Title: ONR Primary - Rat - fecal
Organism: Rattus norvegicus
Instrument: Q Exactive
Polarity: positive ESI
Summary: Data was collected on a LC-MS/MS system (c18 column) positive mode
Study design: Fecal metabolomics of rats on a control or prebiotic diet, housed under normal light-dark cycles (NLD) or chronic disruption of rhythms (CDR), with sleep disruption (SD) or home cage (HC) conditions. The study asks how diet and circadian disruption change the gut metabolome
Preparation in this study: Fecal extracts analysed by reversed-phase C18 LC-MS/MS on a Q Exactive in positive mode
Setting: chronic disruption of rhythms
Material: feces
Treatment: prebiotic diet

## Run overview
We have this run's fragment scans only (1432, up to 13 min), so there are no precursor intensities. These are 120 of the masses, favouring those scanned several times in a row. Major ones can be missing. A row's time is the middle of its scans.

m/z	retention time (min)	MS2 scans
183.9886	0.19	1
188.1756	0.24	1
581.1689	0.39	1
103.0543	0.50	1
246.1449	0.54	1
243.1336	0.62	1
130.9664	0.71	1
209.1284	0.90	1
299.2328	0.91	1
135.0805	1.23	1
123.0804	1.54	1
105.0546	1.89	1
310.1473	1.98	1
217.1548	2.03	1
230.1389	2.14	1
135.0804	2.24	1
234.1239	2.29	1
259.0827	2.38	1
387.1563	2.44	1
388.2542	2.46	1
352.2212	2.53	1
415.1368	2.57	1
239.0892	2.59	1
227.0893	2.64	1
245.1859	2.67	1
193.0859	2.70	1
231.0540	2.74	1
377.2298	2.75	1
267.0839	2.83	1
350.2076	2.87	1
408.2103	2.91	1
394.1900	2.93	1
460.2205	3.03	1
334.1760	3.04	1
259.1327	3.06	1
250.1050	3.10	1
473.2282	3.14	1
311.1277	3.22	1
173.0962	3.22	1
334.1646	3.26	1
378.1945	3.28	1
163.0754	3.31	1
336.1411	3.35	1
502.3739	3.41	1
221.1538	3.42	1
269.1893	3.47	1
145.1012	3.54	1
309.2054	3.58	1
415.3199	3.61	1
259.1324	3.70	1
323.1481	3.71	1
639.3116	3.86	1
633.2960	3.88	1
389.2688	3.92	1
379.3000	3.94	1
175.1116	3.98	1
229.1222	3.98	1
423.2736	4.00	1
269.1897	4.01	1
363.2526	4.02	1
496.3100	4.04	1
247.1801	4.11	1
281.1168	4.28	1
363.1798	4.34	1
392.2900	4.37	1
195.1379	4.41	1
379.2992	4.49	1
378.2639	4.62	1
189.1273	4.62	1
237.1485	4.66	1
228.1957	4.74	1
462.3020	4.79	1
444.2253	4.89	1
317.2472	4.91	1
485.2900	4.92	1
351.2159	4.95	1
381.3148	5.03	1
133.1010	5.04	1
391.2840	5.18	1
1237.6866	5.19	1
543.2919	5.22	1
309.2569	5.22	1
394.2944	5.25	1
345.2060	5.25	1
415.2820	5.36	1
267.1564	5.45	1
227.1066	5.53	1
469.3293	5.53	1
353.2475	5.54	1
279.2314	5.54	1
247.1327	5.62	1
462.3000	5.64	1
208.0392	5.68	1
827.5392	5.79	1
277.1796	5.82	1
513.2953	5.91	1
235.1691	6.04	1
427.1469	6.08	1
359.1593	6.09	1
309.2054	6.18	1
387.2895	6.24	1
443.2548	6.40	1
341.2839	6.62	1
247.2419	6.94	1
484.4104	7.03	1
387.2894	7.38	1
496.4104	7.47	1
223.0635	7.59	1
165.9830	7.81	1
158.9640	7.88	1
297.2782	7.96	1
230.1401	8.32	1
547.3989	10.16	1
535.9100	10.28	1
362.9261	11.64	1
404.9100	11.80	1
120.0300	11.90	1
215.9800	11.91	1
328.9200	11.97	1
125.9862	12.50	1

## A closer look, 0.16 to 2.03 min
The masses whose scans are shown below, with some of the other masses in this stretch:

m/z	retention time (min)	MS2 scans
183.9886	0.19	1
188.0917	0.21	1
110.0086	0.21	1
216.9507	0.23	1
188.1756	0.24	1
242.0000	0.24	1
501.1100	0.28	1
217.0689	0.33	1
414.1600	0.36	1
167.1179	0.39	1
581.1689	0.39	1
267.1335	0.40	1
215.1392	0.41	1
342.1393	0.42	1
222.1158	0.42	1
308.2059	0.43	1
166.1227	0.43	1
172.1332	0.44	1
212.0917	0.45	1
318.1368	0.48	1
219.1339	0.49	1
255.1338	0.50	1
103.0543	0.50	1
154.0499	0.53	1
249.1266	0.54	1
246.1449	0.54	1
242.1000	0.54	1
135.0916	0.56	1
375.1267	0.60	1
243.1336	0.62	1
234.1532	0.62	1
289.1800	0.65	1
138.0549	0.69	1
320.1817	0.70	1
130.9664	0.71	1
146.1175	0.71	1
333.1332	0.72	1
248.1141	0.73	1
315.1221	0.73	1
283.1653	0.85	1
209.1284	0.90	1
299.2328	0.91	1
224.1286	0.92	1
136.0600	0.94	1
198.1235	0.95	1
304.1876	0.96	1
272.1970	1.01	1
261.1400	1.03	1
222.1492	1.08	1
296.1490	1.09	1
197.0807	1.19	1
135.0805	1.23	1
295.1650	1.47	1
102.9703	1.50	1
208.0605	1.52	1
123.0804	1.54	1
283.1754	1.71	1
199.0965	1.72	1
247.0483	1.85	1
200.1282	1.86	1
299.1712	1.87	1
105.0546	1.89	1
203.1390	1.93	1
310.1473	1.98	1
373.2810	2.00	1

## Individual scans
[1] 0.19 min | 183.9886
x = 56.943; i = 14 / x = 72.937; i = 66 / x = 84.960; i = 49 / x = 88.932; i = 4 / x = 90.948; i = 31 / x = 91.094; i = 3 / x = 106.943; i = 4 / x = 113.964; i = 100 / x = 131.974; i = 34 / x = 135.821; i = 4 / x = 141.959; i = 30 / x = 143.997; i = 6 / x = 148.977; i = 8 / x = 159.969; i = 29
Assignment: Reads as inorganic or metal-containing ion.

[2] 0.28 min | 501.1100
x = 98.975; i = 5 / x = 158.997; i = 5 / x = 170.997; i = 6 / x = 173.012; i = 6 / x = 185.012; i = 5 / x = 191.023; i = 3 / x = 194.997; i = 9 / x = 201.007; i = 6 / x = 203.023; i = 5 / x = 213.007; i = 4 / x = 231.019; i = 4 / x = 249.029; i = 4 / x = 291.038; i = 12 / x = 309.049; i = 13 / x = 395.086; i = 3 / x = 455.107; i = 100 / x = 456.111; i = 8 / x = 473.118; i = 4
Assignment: Reads as metal adduct ion.

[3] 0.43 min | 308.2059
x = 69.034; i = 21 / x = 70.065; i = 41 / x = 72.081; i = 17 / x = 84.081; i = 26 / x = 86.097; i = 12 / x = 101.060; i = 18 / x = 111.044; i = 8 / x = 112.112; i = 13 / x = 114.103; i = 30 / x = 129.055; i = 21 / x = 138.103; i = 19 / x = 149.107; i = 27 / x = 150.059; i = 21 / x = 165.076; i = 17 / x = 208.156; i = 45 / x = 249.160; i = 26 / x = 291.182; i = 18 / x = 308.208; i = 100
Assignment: By mass alone: 138.103 C7H12N3+, 114.103 C5H12N3+, 84.081 C5H10N+, 70.065 C4H8N+, 69.034 C4H5O+. No confident formula. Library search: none.

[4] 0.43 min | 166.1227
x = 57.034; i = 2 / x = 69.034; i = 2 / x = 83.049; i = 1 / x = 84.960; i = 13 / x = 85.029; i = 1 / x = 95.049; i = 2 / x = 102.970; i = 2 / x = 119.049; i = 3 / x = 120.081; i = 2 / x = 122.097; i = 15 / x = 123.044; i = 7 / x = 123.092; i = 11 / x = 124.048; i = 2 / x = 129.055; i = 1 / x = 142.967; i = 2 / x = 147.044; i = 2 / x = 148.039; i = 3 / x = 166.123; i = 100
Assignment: Neutral losses: C2H6O to 120.081. The ion is C10H16NO+.

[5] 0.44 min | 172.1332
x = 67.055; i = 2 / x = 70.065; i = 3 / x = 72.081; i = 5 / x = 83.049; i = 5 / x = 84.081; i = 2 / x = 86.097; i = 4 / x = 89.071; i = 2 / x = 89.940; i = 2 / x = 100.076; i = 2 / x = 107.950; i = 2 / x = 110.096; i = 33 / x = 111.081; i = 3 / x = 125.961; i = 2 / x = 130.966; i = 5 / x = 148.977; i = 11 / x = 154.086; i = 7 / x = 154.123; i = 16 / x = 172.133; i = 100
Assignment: Neutral losses: H2O to 154.123. C9H18NO2+; most likely C9H17NO2 as [M+H]+. No structure assigned.
Structure candidates for C9H17NO2 [M+H]+, most likely first: gabapentin, NCC1(CC(=O)O)CCCCC1 0.08; 2-[(3R,4S)-3-ethylpiperidin-4-yl]acetic acid, CCC1CNCCC1CC(=O)O 0.03; none of these 0.89

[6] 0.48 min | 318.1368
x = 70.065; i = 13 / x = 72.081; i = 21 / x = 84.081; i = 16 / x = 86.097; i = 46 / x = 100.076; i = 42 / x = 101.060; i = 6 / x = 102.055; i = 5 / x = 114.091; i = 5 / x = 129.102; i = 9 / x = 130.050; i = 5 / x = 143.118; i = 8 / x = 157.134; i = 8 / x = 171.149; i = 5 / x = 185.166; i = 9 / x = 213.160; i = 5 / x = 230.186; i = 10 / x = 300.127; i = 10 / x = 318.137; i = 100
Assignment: Neutral losses: H2O to 300.127. By mass alone: 100.076 C5H10NO+, 86.097 C5H12N+, 84.081 C5H10N+, 72.081 C4H10N+, 70.065 C4H8N+. No confident formula. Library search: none.

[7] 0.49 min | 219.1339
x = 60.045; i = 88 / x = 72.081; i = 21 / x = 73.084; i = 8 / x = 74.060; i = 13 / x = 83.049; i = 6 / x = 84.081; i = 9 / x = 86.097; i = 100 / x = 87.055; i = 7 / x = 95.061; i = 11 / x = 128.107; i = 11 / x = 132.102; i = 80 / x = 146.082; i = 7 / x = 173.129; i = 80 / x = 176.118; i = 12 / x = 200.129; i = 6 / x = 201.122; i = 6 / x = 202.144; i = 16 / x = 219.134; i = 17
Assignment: Neutral losses: CH2O2 to 173.129. C9H19N2O4+; most likely C9H18N2O4 as [M+H]+. No structure assigned.

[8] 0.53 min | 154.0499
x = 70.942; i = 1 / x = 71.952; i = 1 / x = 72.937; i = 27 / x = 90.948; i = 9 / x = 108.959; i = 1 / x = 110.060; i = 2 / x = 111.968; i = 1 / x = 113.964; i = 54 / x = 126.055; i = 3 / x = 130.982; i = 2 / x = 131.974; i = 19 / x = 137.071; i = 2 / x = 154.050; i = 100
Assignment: Reads as inorganic or metal-containing ion.

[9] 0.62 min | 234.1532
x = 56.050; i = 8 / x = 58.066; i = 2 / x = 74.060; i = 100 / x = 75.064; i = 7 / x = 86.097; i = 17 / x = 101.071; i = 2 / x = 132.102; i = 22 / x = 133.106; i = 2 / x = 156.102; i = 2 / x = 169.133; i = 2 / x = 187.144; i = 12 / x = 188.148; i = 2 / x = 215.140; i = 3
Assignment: [M+H]+ of C10H20N2O4; a weak lead is Ile-Thr, CCC(C)C(N)C(=O)NC(C(=O)O)C(C)O or something close to it. Class: Carboxylic acids and derivatives. What was isolated is the M+1 isotope of that ion.

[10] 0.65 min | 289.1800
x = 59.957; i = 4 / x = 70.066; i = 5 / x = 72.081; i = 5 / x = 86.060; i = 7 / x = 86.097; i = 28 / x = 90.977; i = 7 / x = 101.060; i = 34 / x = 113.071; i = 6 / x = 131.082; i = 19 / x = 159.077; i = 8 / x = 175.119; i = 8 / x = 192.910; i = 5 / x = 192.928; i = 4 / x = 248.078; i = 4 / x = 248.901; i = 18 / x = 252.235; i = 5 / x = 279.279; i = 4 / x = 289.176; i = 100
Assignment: By mass alone: 113.071 C5H9N2O+, 101.060 C5H9O2+, 86.097 C5H12N+, 86.060 C4H8NO+, 72.081 C4H10N+. No confident formula. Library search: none.

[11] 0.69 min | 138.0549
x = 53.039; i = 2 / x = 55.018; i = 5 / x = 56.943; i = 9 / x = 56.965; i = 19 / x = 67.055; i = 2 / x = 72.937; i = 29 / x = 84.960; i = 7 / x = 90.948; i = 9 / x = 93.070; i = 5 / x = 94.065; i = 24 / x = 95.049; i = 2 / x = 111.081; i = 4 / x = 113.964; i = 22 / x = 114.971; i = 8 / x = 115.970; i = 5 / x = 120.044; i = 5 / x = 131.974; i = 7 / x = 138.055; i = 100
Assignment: Neutral losses: H2O to 120.044, CO2 to 94.065. The ion is C7H8NO2+.

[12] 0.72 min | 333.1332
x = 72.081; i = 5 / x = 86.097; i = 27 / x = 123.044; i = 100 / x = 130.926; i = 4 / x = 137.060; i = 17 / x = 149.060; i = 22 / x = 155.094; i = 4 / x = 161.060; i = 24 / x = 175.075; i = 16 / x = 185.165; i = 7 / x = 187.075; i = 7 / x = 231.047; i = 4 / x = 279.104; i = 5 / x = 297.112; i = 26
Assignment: Neutral losses: 2 H2O to 297.112. By mass alone: 123.044 C7H7O2+, 86.097 C5H12N+, 72.081 C4H10N+. No confident formula. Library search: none.

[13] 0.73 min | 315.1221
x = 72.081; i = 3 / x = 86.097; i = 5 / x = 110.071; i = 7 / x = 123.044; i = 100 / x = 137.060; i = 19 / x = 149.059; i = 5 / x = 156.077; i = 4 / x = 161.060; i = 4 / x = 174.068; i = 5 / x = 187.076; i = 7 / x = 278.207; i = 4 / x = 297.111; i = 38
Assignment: Neutral losses: H2O to 297.111. C18H19O5+; most likely C18H18O5 as [M+H]+. No structure assigned.

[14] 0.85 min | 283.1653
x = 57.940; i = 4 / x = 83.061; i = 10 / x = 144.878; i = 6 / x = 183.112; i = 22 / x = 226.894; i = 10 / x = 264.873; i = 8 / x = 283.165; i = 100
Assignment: Best ion formula, uncertain: C14H23N2O4+. This ion alone may not settle the call.

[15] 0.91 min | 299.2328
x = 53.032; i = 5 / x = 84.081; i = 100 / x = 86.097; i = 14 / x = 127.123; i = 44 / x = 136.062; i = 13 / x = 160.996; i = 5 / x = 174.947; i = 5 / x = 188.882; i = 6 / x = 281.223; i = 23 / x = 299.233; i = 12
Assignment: Neutral losses: H2O to 281.223. A weak lead: FA 10:1 amide of lysine, C16H30N2O3, [M+H]+.

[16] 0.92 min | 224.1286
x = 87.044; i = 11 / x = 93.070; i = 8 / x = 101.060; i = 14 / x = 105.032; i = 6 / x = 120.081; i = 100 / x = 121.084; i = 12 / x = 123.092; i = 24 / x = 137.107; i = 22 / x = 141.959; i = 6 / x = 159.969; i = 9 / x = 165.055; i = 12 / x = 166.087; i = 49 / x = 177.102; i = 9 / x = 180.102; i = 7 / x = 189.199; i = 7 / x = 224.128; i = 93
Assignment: Neutral losses: C3H9N to 165.055. Best ion formula, uncertain: C12H18NO3+.

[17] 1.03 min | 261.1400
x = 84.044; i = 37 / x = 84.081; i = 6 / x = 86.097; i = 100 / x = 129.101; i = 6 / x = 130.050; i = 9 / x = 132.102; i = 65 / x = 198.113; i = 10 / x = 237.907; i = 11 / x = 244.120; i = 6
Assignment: By mass alone: 132.102 C6H14NO2+, 86.097 C5H12N+, 84.044 C4H6NO+. No confident formula. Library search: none.

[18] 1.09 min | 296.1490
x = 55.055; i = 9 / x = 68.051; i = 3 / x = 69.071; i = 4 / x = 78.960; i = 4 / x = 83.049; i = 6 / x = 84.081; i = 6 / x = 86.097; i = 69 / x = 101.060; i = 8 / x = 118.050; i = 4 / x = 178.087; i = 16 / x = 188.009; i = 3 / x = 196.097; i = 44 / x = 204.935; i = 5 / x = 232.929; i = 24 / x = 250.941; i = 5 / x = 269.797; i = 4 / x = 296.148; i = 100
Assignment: Best ion formula, uncertain: C15H22NO5+.

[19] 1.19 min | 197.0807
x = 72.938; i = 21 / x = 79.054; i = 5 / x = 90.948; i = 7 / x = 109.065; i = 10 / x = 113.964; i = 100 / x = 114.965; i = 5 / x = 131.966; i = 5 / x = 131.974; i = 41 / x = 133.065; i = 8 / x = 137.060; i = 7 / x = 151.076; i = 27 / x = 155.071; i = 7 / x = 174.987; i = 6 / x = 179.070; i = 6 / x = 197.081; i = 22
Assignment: Neutral losses: CH2O2 to 151.076. C10H13O4+; most likely C10H12O4 as [M+H]+. No structure assigned. Much of the strong signal is not assigned to this ion.

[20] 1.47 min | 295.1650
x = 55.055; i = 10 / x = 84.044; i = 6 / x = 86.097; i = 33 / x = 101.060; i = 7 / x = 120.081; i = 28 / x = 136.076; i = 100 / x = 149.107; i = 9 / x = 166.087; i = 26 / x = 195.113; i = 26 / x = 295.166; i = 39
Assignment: C15H23N2O4+; most likely C15H22N2O4 as [M+H]+. No structure assigned.
Structure candidates for C15H22N2O4 [M+H]+, most likely first: H-Tyr-Ile-OH, CCC(C)C(NC(=O)C(N)Cc1ccc(O)cc1)C(=O)O 0.14; H-Tyr-Leu-OH, CC(C)CC(NC(=O)C(N)Cc1ccc(O)cc1)C(=O)O 0.13; none of these 0.73

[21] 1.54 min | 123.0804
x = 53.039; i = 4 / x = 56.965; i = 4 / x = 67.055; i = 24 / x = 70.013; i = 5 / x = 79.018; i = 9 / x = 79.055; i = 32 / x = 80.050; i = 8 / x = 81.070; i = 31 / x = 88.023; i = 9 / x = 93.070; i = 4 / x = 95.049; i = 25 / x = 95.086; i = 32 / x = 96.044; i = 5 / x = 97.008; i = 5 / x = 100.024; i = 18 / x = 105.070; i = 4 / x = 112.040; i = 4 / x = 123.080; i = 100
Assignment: Neutral losses: CO to 95.086, C2H4 to 95.049, CH2O to 93.070, C2H2O to 81.070. C8H11O+; most likely C8H10O as [M+H]+. No structure assigned.
Structure candidates for C8H10O [M+H]+, most likely first: 4-Ethylphenol, CCc1ccc(O)cc1 0.04; 2-Phenylethanol, OCCc1ccccc1 0.03; 2-Ethylphenol, CCc1ccccc1O 0.03; none of these 0.90

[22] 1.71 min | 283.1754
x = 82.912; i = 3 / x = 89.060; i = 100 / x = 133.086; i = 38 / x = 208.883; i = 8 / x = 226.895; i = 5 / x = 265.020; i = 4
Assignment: [M+H]+ of C12H26O7; best candidate, uncertain: Hexaethylene glycol, OCCOCCOCCOCCOCCOCCO.
Structure candidates for C12H26O7 [M+H]+, most likely first: Hexaethylene glycol, OCCOCCOCCOCCOCCOCCO 0.64; none of these 0.36

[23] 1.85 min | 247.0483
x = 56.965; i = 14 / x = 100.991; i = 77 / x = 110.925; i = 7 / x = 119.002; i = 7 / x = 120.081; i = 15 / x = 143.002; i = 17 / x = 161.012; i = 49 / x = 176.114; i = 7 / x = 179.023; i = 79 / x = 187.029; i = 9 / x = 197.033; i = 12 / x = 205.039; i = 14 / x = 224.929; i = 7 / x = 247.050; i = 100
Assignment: Reads as calcium adduct ion (CaC8H15O6+).

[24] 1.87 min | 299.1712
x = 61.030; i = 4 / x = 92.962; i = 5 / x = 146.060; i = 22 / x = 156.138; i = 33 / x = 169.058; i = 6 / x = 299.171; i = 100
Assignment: By mass alone: 156.138 C9H18NO+. Candidate ion formulas, none certain: C13H23N4O4+ 0.24. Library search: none.

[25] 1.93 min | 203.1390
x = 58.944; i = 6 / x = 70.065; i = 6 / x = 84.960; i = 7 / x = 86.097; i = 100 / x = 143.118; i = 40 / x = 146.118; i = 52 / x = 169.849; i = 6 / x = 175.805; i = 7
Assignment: Neutral losses: C2H4O2 to 143.118. [M+H]+ of C9H18N2O3; a weak lead is methyl (2S)-2-[(2-aminoacetyl)amino]-4-methylpentanoate, COC(=O)C(CC(C)C)NC(=O)CN or something close to it.

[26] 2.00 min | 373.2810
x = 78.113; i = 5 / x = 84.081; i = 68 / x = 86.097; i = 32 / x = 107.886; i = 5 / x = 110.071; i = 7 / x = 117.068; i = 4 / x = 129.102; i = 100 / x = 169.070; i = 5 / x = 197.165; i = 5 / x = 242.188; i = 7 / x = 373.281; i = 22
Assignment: [M+H]+ of C18H36N4O4; a weak lead is Leu-Lys-Leu, CC(C)CC(N)C(=O)NC(CCCCN)C(=O)NC(CC(C)C)C(=O)O or something close to it.

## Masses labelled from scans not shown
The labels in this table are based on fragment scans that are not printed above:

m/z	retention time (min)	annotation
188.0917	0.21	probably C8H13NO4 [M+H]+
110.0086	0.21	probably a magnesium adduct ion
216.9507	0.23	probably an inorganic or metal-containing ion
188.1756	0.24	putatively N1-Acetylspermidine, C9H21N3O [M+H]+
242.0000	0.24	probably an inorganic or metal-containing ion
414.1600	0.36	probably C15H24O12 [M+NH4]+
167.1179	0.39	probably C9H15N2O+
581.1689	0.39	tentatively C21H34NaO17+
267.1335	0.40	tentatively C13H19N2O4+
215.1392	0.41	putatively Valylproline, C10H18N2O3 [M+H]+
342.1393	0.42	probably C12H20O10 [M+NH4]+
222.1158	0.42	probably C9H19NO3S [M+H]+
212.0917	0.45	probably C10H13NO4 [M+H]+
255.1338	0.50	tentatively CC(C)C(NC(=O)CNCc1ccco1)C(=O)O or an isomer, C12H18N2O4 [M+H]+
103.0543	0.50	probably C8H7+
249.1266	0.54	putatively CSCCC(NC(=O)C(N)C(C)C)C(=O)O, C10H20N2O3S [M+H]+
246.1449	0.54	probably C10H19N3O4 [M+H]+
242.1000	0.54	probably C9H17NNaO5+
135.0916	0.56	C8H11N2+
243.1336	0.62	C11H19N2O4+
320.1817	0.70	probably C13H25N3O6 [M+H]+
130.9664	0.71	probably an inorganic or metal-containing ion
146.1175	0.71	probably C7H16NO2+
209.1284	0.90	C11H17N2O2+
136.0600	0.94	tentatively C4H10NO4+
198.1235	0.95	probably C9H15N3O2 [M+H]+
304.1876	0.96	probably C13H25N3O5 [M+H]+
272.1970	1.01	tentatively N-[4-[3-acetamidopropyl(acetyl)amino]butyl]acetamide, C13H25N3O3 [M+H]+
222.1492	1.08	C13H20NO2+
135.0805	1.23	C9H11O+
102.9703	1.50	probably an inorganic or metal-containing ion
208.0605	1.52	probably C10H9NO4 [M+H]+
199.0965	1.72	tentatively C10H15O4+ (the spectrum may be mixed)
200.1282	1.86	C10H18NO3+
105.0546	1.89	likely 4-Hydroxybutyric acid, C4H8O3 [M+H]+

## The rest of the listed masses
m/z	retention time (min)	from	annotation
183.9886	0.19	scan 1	probably an inorganic or metal-containing ion
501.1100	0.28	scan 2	probably a metal adduct ion
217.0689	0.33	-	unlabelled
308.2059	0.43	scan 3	unlabelled
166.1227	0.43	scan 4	probably C10H16NO+
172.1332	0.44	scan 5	probably C9H17NO2 [M+H]+
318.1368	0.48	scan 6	unlabelled
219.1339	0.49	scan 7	probably C9H18N2O4 [M+H]+
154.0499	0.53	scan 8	probably an inorganic or metal-containing ion
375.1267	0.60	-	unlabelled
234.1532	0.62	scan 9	perhaps an isotope peak of C10H21N2O4+
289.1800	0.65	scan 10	unlabelled
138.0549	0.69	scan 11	probably C7H8NO2+
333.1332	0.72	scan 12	unlabelled
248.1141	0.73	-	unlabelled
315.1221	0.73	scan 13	probably C18H18O5 [M+H]+
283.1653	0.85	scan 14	tentatively C14H23N2O4+
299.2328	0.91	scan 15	tentatively FA 10:1 amide of lysine, C16H30N2O3 [M+H]+
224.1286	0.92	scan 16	tentatively C12H18NO3+
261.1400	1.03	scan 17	unlabelled
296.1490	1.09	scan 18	tentatively C15H22NO5+
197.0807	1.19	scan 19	probably C10H12O4 [M+H]+ (the spectrum may be mixed)
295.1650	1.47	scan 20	probably C15H22N2O4 [M+H]+
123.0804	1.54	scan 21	probably C8H10O [M+H]+
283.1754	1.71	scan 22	tentatively Hexaethylene glycol, C12H26O7 [M+H]+, usually a lab contaminant
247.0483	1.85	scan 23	probably a calcium adduct ion
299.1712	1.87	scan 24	unlabelled
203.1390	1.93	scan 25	tentatively methyl (2S)-2-[(2-aminoacetyl)amino]-4-methylpentanoate or an isomer, C9H18N2O3 [M+H]+
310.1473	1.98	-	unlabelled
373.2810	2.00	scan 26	tentatively Leu-Lys-Leu or an isomer, C18H36N4O4 [M+H]+